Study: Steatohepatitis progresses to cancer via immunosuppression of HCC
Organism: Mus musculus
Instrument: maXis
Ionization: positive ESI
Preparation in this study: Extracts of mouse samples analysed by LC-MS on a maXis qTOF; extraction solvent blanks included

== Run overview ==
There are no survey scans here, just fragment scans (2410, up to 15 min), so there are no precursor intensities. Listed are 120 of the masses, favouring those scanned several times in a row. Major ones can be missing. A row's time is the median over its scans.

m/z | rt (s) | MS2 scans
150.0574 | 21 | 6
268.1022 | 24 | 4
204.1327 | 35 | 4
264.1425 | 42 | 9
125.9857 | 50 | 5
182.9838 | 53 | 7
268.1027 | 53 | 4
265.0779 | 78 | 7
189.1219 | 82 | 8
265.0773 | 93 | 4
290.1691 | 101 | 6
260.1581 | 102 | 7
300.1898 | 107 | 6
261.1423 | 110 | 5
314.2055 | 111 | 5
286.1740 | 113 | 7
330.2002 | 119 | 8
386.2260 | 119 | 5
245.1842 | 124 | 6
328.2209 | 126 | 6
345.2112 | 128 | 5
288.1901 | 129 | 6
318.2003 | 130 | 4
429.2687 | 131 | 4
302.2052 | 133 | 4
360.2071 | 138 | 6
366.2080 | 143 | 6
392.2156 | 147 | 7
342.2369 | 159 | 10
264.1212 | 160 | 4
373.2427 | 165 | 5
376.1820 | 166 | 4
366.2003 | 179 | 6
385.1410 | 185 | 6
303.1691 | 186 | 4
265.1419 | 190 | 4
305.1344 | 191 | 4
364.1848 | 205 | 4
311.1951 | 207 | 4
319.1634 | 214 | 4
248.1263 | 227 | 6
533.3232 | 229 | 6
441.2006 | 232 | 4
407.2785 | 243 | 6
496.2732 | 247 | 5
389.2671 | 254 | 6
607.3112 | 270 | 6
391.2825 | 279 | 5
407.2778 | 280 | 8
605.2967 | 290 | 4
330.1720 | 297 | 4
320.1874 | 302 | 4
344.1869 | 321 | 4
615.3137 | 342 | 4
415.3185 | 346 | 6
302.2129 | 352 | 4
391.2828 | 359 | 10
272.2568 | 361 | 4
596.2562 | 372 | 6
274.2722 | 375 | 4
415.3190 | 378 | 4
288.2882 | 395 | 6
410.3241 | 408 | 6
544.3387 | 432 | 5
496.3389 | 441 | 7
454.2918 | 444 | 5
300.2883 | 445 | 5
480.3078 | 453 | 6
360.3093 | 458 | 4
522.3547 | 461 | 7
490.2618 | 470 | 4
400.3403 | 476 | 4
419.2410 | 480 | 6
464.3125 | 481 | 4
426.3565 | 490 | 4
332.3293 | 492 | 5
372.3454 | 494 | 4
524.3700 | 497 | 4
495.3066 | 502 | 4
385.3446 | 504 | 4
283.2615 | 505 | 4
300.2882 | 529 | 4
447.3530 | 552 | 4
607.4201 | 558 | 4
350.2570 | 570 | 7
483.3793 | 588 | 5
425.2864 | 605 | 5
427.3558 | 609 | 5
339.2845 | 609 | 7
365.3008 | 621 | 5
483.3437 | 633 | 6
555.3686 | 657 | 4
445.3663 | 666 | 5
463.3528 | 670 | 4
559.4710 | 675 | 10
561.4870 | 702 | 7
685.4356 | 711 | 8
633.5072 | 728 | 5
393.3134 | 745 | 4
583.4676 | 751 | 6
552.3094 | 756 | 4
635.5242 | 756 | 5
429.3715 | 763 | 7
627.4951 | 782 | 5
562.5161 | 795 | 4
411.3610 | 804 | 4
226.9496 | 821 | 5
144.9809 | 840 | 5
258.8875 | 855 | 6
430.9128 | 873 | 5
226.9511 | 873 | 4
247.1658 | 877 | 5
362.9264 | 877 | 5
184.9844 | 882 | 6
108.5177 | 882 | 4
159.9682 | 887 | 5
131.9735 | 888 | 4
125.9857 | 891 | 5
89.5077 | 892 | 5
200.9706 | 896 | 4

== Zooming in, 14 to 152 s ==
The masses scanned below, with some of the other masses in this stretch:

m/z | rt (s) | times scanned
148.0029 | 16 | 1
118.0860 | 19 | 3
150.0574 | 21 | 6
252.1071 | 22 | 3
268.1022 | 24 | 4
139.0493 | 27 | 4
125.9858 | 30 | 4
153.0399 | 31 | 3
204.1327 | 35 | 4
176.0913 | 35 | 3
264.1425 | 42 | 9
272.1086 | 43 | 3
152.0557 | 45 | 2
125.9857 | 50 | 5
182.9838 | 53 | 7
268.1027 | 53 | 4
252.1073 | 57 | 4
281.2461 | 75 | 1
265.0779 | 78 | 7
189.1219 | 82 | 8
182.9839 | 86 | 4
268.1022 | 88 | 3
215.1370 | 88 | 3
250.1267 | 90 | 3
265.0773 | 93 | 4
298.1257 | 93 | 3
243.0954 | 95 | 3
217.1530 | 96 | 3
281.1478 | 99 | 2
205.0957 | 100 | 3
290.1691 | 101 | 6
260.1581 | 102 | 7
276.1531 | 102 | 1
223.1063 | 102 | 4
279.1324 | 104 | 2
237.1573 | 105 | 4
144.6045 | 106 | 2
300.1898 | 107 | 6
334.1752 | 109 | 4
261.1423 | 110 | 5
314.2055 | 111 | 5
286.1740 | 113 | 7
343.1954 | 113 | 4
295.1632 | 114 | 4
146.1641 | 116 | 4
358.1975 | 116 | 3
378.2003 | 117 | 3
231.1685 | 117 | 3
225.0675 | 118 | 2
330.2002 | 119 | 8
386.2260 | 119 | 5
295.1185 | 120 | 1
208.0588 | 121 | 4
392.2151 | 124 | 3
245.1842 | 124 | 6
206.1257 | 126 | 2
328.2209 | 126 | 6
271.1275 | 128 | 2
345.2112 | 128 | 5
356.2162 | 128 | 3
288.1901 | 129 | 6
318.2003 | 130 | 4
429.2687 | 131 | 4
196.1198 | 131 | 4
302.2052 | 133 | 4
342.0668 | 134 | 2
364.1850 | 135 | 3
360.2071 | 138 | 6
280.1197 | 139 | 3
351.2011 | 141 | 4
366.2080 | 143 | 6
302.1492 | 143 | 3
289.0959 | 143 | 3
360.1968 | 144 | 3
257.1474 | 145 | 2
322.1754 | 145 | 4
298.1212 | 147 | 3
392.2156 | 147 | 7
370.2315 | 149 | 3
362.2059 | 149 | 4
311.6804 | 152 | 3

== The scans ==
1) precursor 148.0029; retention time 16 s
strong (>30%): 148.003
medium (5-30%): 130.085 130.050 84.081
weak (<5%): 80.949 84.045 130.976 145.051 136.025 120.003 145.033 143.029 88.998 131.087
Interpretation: Ion formula probably C2H7NNaO3S+. Another ion of the same compound would help confirm this.

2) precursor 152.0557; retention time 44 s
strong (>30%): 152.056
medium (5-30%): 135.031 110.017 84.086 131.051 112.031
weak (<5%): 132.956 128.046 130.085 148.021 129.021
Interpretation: Composition C5H6N5O+; not identified further. A better scan would help confirm this.

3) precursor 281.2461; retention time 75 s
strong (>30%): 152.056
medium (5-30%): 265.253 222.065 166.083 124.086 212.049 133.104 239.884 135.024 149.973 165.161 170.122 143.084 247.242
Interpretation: Ion formula probably C18H33O2+. A better scan would help confirm this. Some main peaks are unassigned, so the spectrum may be mixed.

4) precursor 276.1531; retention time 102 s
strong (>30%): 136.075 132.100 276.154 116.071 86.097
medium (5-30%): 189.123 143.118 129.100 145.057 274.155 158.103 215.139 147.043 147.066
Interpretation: Ion formula probably C11H22N3O5+. A better scan would help confirm this.
Peak assignments: 86.097: C5H12N+; 116.071: C5H10NO2+; 129.100: C6H13N2O+; 132.100: C6H14NO2+; 136.075: C8H10NO+; 143.118: C7H15N2O+; 147.043: C9H7O2+; 189.123: C8H17N2O3+ (loss of C3H5NO2); 215.139: C10H19N2O3+ (loss of CH3NO2); 276.154: precursor
Ranked candidates for C11H21N3O5 [M+H]+: Ser-Gly-Ile, CCC(C)C(NC(=O)CNC(=O)C(N)CO)C(=O)O (0.07); Ser-Gly-Leu, CC(C)CC(NC(=O)CNC(=O)C(N)CO)C(=O)O (0.05); not listed (0.88)

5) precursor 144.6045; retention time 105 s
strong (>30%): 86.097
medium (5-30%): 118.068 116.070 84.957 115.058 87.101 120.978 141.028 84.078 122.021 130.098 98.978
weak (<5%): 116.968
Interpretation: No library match. Formula: undetermined.

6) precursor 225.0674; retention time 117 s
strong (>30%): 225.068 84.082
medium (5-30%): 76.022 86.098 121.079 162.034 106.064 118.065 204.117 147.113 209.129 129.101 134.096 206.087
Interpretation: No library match. Formula: undetermined. Fragments with one fitting formula: 118.065 C8H8N+.

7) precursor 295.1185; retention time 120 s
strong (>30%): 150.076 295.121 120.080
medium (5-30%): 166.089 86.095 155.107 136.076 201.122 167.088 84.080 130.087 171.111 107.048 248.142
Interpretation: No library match. Formula: undetermined. Fragments with one fitting formula: 86.095 C5H12N+, 84.080 C5H10N+. Commonly read as 86.095 (leucine or isoleucine immonium), though other structures fit.

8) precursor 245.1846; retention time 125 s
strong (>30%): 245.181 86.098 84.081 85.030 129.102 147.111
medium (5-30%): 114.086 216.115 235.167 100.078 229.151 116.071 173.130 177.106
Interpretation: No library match. Formula: undetermined. Fragments with one fitting formula: 116.071 C5H10NO2+, 84.081 C5H10N+. Commonly read as 84.081 (lysine or pipecolate immonium), though other structures fit.

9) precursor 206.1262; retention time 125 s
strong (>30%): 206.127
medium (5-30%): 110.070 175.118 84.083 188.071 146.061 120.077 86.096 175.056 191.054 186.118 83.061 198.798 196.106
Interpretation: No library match. Formula: undetermined. Mass differences fit HF to 186.118. Fragments with one fitting formula: 86.096 C5H12N+, 83.061 C4H7N2+. Commonly read as 86.096 (leucine or isoleucine immonium), though other structures fit.

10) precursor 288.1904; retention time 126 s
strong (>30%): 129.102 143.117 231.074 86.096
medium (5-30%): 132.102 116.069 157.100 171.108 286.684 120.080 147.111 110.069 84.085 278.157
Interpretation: Likely formula C13H25N3O4 ([M+H]+, ion C13H26N3O4+). A better scan would help confirm this.
Peak assignments: 86.096: C5H12N+; 116.069: C5H10NO2+; 120.080: C8H10N+; 129.102: C6H13N2O+; 132.102: C6H14NO2+; 143.117: C7H15N2O+; 147.111: C6H15N2O2+; 157.100: C12H13+
Ranked candidates for C13H25N3O4 [M+H]+: Ile-Gly-Val, CCC(C)C(N)C(=O)NCC(=O)NC(C(=O)O)C(C)C (0.10); Gly-Ile-Val, CCC(C)C(NC(=O)CN)C(=O)NC(C(=O)O)C(C)C (0.06); Gly-Leu-Val, CC(C)CC(NC(=O)CN)C(=O)NC(C(=O)O)C(C)C (0.04); Leu-Gly-Val, CC(C)CC(N)C(=O)NCC(=O)NC(C(=O)O)C(C)C (0.04); not listed (0.76)

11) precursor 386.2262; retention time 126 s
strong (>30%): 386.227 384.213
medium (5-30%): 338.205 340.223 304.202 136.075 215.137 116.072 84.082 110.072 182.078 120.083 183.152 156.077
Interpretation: Ion formula probably C18H32N3O6+. A better scan would help confirm this.
Peak assignments: 84.082: C5H10N+; 136.075: C8H10NO+; 215.137: C10H19N2O3+; 304.202: C17H26N3O2+; 338.205: C17H28N3O4+ (loss of CH4O2); 340.223: C17H30N3O4+ (loss of CH2O2); 386.227: precursor

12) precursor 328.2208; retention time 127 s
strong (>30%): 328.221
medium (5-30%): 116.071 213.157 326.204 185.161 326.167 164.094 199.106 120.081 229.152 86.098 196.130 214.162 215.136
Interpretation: Likely formula C16H29N3O4 ([M+H]+, ion C16H30N3O4+). A better scan would help confirm this.
Peak assignments: 86.098: C5H12N+; 116.071: C5H10NO2+; 120.081: C8H10N+; 196.130: C11H18NO2+; 199.106: C9H15N2O3+; 213.157: C11H21N2O2+; 215.136: C10H19N2O3+; 229.152: C11H21N2O3+ (loss of C5H9NO); 328.221: precursor

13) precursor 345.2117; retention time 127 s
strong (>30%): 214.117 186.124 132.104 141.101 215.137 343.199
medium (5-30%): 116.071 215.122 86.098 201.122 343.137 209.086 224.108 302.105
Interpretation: Ion formula probably C15H29N4O5+. A better scan would help confirm this.
Peak assignments: 116.071: C5H10NO2+; 141.101: C7H13N2O+; 201.122: C9H17N2O3+; 209.086: C5H13N4O5+; 214.117: C9H16N3O3+; 215.137: C10H19N2O3+
Ranked candidates for C15H28N4O5 [M+H]+: Asn-Val-Leu, CC(C)CC(NC(=O)C(NC(=O)C(N)CC(N)=O)C(C)C)C(=O)O (0.12); Asn-Val-Ile, CCC(C)C(NC(=O)C(NC(=O)C(N)CC(N)=O)C(C)C)C(=O)O (0.06); not listed (0.82)

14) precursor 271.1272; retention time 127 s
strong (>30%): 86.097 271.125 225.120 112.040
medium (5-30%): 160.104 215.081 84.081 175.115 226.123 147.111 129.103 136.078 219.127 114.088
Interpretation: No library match. Ranked ion formulas (unconfirmed): C12H19N2O5+, score 0.28. Mass differences fit CH2O2 to 225.120. Fragments with one fitting formula: 147.111 C6H15N2O2+, 112.040 C5H6NO2+, 86.097 C5H12N+, 84.081 C5H10N+. Commonly read as 86.097 (leucine or isoleucine immonium), 84.081 (lysine or pipecolate immonium), though other structures fit.

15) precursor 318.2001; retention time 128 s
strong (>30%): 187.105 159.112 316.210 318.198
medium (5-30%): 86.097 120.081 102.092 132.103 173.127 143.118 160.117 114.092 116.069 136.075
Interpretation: Ion formula probably C14H28N3O5+. Likely class: Carboxylic acids and derivatives.
Peak assignments: 86.097: C5H12N+; 102.092: C5H12NO+; 114.092: C6H12NO+; 116.069: C5H10NO2+; 120.081: C8H10N+; 136.075: C8H10NO+; 143.118: C7H15N2O+; 159.112: C7H15N2O2+; 173.127: C8H17N2O2+; 187.105: C8H15N2O3+; 318.198: precursor

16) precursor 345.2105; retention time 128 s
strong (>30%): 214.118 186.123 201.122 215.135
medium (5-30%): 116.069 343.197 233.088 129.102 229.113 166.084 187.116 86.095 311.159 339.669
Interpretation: Ion formula probably C15H29N4O5+. A better scan would help confirm this.
Peak assignments: 86.095: C5H12N+; 116.069: C5H10NO2+; 129.102: C6H13N2O+; 166.084: C9H12NO2+; 186.123: C8H16N3O2+; 187.116: C7H15N4O2+; 201.122: C9H17N2O3+; 214.118: C9H16N3O3+; 233.088: C7H13N4O5+
Ranked candidates for C15H28N4O5 [M+H]+: Asn-Val-Leu, CC(C)CC(NC(=O)C(NC(=O)C(N)CC(N)=O)C(C)C)C(=O)O (0.10); Asn-Val-Ile, CCC(C)C(NC(=O)C(NC(=O)C(N)CC(N)=O)C(C)C)C(=O)O (0.05); not listed (0.85)

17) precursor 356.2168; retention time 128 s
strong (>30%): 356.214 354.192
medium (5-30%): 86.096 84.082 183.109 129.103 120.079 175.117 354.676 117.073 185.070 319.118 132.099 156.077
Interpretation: Ion formula probably C17H30N3O5+. A better scan would help confirm this.

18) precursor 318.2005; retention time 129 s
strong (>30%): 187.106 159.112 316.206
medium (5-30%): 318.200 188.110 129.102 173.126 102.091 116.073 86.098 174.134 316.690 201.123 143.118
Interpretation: Ion formula probably C14H28N3O5+. Likely class: Carboxylic acids and derivatives.
Peak assignments: 102.091: C5H12NO+; 129.102: C6H13N2O+; 143.118: C7H15N2O+; 159.112: C7H15N2O2+; 173.126: C8H17N2O2+; 187.106: C8H15N2O3+; 201.123: C9H17N2O3+; 318.200: precursor

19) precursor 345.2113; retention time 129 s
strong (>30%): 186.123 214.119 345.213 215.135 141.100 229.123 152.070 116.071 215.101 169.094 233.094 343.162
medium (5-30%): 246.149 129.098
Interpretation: Ion formula probably C15H29N4O5+. A better scan would help confirm this.
Peak assignments: 116.071: C5H10NO2+; 141.100: C7H13N2O+; 152.070: C8H10NO2+; 186.123: C8H16N3O2+; 215.101: C9H15N2O4+; 345.213: precursor
Ranked candidates for C15H28N4O5 [M+H]+: Asn-Val-Leu, CC(C)CC(NC(=O)C(NC(=O)C(N)CC(N)=O)C(C)C)C(=O)O (0.10); Asn-Val-Ile, CCC(C)C(NC(=O)C(NC(=O)C(N)CC(N)=O)C(C)C)C(=O)O (0.05); not listed (0.85)

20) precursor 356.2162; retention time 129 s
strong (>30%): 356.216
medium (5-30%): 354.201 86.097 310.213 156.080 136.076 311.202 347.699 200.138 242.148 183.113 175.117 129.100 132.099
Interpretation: Ion formula probably C17H30N3O5+. A better scan would help confirm this.
Peak assignments: 86.097: C5H12N+; 129.100: C6H13N2O+; 136.076: C8H10NO+; 156.080: C11H10N+; 183.113: C9H15N2O2+; 200.138: C9H18N3O2+; 242.148: C11H20N3O3+; 310.213: C16H28N3O3+ (loss of CH2O2); 356.216: precursor

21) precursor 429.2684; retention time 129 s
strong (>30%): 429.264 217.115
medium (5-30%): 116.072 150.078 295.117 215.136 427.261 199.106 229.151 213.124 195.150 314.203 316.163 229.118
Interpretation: Ion formula probably C20H37N4O6+. A better scan would help confirm this.
Peak assignments: 195.150: C11H19N2O+; 199.106: C9H15N2O3+; 213.124: C10H17N2O3+; 215.136: C10H19N2O3+; 217.115: C9H17N2O4+; 229.118: C10H17N2O4+; 229.151: C11H21N2O3+; 314.203: C15H28N3O4+; 316.163: C17H22N3O3+

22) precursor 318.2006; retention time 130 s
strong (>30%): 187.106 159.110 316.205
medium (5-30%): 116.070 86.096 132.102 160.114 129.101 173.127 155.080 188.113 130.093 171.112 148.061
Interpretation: Ion formula probably C14H28N3O5+. Likely class: Carboxylic acids and derivatives.
Peak assignments: 86.096: C5H12N+; 116.070: C5H10NO2+; 129.101: C6H13N2O+; 132.102: C6H14NO2+; 148.061: C5H10NO4+; 155.080: C7H11N2O2+; 159.110: C7H15N2O2+; 171.112: C8H15N2O2+; 173.127: C8H17N2O2+; 187.106: C8H15N2O3+

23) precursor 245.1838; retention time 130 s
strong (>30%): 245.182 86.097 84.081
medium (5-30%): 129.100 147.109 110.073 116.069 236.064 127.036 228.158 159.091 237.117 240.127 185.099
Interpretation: Composition C12H25N2O3+; not identified further. A better scan would help confirm this.

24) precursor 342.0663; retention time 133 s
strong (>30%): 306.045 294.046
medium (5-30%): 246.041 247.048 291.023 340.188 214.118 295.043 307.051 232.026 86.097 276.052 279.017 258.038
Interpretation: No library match. Ranked ion formulas (unconfirmed): C14H17ClN3O3S+, score 0.43. Mass differences fit 2 H2O to 306.045. Fragments with one fitting formula: 86.097 C5H12N+.

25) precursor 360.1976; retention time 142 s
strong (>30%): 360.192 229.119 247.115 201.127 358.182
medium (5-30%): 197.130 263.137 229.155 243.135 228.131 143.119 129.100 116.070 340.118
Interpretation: Ion formula probably C16H30N3O4S+. The call may need more than this one scan.
Peak assignments: 116.070: C5H10NO2+; 129.100: C6H13N2O+; 143.119: C7H15N2O+; 197.130: C15H17+; 201.127: C14H17O+; 228.131: C10H18N3O3+; 229.155: C11H21N2O3+; 247.115: C15H19OS+; 263.137: C14H19N2O3+; 360.192: precursor

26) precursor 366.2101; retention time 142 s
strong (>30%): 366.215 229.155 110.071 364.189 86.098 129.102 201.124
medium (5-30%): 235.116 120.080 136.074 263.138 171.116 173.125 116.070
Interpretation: Ion formula probably C17H28N5O4+. A better scan would help confirm this.
Peak assignments: 110.071: C5H8N3+; 116.070: C5H10NO2+; 120.080: C8H10N+; 129.102: C6H13N2O+; 136.074: C8H10NO+; 171.116: C13H15+; 235.116: C11H15N4O2+; 263.138: C14H19N2O3+; 366.215: precursor
Ranked candidates for C17H27N5O4 [M+H]+: CCC(C)C(NC(=O)C1CCCN1C(=O)C(N)Cc1cnc[nH]1)C(=O)O (0.13); CC(C)CC(NC(=O)C1CCCN1C(=O)C(N)Cc1cnc[nH]1)C(=O)O (0.09); COC(=O)C(NC(=O)C1CCCN1C(=O)C(N)Cc1cnc[nH]1)C(C)C (in silico) (0.03); not listed (0.75)

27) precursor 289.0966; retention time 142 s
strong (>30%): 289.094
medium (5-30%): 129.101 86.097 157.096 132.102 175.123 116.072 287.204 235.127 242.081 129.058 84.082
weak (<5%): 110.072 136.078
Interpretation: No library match. Formula: undetermined. Fragments with one fitting formula: 86.097 C5H12N+, 84.082 C5H10N+. Commonly read as 86.097 (leucine or isoleucine immonium), 84.082 (lysine or pipecolate immonium), though other structures fit.

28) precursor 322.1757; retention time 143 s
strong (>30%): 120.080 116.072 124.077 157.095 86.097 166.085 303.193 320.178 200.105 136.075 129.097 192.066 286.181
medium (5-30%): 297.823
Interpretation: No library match. Formula: undetermined. Fragments with one fitting formula: 86.097 C5H12N+. Commonly read as 86.097 (leucine or isoleucine immonium), though other structures fit.

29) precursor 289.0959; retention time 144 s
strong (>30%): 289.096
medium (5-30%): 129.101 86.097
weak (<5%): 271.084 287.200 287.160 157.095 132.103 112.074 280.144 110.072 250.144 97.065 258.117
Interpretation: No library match. Ranked ion formulas (unconfirmed): C18H13N2O2+, score 0.63. The first would be C18H12N2O2 as [M+H]+. Mass differences fit H2O to 271.084. Fragments with one fitting formula: 86.097 C5H12N+. Commonly read as 86.097 (leucine or isoleucine immonium), though other structures fit.

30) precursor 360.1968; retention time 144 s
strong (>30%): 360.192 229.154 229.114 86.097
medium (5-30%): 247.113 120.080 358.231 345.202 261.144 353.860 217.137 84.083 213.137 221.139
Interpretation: Ion formula probably C16H30N3O4S+. A better scan would help confirm this.
Peak assignments: 86.097: C5H12N+; 120.080: C8H10N+; 213.137: C14H17N2+; 217.137: C10H21N2OS+; 229.154: C11H21N2O3+; 247.113: C15H19OS+; 360.192: precursor
Ranked candidates for C16H29N3O4S [M+H]+: Met-Pro-Ile, CCC(C)C(NC(=O)C1CCCN1C(=O)C(N)CCSC)C(=O)O (0.16); Met-Pro-Leu, CSCCC(N)C(=O)N1CCCC1C(=O)NC(CC(C)C)C(=O)O (0.13); not listed (0.71)

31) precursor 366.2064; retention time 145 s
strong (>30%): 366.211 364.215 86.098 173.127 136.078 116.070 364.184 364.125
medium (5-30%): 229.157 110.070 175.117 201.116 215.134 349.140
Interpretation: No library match. Formula: undetermined. Fragments with one fitting formula: 116.070 C5H10NO2+.

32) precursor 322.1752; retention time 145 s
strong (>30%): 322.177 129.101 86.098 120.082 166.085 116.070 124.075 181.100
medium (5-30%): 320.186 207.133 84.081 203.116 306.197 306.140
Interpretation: Likely formula C16H23N3O4 ([M+H]+, ion C16H24N3O4+). A better scan would help confirm this.
Peak assignments: 84.081: C5H10N+; 116.070: C5H10NO2+; 124.075: C7H10NO+; 129.101: C6H13N2O+; 166.085: C9H12NO2+; 181.100: C14H13+; 203.116: C12H15N2O+; 207.133: C8H19N2O4+; 306.140: C15H20N3O4+ (loss of CH4); 322.177: precursor

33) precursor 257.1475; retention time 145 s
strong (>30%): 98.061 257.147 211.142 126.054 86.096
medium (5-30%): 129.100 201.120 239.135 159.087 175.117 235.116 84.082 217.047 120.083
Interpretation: Likely formula C12H20N2O4 ([M+H]+, ion C12H21N2O4+). A better scan would help confirm this.
Peak assignments: 84.082: C5H10N+; 86.096: C5H12N+; 98.061: C5H8NO+; 126.054: C6H8NO2+; 129.100: C6H13N2O+; 201.120: C9H17N2O3+ (loss of C3H4O); 211.142: C11H19N2O2+ (loss of CH2O2); 239.135: C12H19N2O3+ (loss of H2O); 257.147: precursor

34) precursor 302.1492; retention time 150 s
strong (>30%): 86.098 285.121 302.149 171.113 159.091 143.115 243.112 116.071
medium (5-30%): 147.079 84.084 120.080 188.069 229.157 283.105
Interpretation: Ion formula probably C16H20N3O3+.
Peak assignments: 116.071: C5H10NO2+; 120.080: C8H10N+; 147.079: C10H11O+; 159.091: C10H11N2+; 171.113: C8H15N2O2+; 188.069: C11H10NO2+; 243.112: C14H15N2O2+ (loss of C2H5NO); 285.121: C16H17N2O3+ (loss of NH3); 302.149: precursor

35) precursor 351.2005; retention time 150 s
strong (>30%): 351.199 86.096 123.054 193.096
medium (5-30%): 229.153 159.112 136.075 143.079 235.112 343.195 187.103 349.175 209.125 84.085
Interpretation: Likely formula C17H26N4O4 ([M+H]+, ion C17H27N4O4+). A better scan would help confirm this.
Peak assignments: 86.096: C5H12N+; 123.054: C6H7N2O+; 136.075: C8H10NO+; 143.079: C6H11N2O2+; 159.112: C7H15N2O2+; 193.096: C10H13N2O2+; 209.125: C6H17N4O4+; 229.153: C11H21N2O3+; 351.199: precursor

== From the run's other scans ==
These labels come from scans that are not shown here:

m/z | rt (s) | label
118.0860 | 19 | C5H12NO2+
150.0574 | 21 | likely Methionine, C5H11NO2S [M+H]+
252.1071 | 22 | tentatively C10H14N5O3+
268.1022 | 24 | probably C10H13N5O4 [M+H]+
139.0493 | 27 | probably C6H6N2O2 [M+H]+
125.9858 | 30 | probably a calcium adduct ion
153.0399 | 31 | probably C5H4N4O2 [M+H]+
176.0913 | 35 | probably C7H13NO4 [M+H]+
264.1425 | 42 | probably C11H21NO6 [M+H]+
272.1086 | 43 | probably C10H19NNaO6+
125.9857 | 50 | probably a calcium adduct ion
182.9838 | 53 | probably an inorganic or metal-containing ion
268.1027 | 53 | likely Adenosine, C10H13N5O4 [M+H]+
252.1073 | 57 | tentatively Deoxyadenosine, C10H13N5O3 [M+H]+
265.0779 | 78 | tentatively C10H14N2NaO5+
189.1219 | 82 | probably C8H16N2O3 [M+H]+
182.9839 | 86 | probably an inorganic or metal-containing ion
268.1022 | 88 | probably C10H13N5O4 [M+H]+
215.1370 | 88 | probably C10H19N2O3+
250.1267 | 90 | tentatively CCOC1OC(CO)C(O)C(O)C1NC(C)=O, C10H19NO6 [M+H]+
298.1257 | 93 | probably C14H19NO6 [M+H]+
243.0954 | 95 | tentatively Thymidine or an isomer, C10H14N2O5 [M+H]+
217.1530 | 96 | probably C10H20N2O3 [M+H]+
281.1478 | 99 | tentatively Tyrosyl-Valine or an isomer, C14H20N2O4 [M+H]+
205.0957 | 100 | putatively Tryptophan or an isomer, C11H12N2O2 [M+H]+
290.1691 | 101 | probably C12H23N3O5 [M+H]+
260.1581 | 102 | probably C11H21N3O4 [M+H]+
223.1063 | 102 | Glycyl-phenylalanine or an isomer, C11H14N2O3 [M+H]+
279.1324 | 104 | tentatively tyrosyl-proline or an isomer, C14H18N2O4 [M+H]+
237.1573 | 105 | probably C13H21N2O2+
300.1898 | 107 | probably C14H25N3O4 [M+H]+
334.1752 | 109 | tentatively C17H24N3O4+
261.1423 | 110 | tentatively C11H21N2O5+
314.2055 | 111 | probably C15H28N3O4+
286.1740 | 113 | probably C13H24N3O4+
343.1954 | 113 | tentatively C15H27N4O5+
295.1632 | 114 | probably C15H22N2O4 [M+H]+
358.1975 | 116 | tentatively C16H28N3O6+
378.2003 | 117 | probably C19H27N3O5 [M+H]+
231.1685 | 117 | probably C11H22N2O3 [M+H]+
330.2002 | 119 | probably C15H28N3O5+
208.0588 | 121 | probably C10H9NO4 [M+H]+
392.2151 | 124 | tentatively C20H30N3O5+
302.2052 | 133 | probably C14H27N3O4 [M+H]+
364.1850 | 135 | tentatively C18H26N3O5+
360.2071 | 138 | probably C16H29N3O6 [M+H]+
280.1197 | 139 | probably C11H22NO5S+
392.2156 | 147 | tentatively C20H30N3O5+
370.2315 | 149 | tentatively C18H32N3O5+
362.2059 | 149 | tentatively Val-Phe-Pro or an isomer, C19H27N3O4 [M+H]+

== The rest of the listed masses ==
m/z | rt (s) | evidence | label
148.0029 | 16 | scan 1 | tentatively C2H7NNaO3S+
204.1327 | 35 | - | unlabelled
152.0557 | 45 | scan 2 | probably C5H6N5O+
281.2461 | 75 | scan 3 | tentatively C18H33O2+ (the spectrum may be mixed)
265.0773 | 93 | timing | probably [M+Na]+ of the molecule that gives 243.0954 (tentatively Thymidine or an isomer)
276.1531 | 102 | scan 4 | tentatively C11H22N3O5+
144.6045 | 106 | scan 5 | unlabelled
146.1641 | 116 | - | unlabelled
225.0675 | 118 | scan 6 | unlabelled
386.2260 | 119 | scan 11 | tentatively C18H32N3O6+
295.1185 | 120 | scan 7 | unlabelled
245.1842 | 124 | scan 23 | probably C12H25N2O3+
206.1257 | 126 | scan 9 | unlabelled
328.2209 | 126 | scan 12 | probably C16H29N3O4 [M+H]+
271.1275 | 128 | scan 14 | unlabelled
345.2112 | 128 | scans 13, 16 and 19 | tentatively C15H29N4O5+
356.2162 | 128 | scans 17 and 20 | tentatively C17H30N3O5+
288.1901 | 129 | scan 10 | probably C13H25N3O4 [M+H]+
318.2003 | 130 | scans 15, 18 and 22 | tentatively C14H28N3O5+
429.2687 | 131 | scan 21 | tentatively C20H37N4O6+
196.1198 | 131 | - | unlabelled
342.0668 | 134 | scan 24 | unlabelled
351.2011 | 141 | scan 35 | probably C17H26N4O4 [M+H]+
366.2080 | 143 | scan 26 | tentatively C17H28N5O4+
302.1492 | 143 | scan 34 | tentatively C16H20N3O3+
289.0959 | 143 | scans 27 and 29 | unlabelled
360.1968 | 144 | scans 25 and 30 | tentatively C16H30N3O4S+
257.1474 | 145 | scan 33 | probably C12H20N2O4 [M+H]+
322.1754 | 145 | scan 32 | probably C16H23N3O4 [M+H]+
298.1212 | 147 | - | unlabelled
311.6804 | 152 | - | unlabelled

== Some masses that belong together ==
- At 95 s, 2 masses probably come from one molecule, tentatively Thymidine or an isomer (C10H14N2O5): 243.0954 [M+H]+ and 265.0773 [M+Na]+.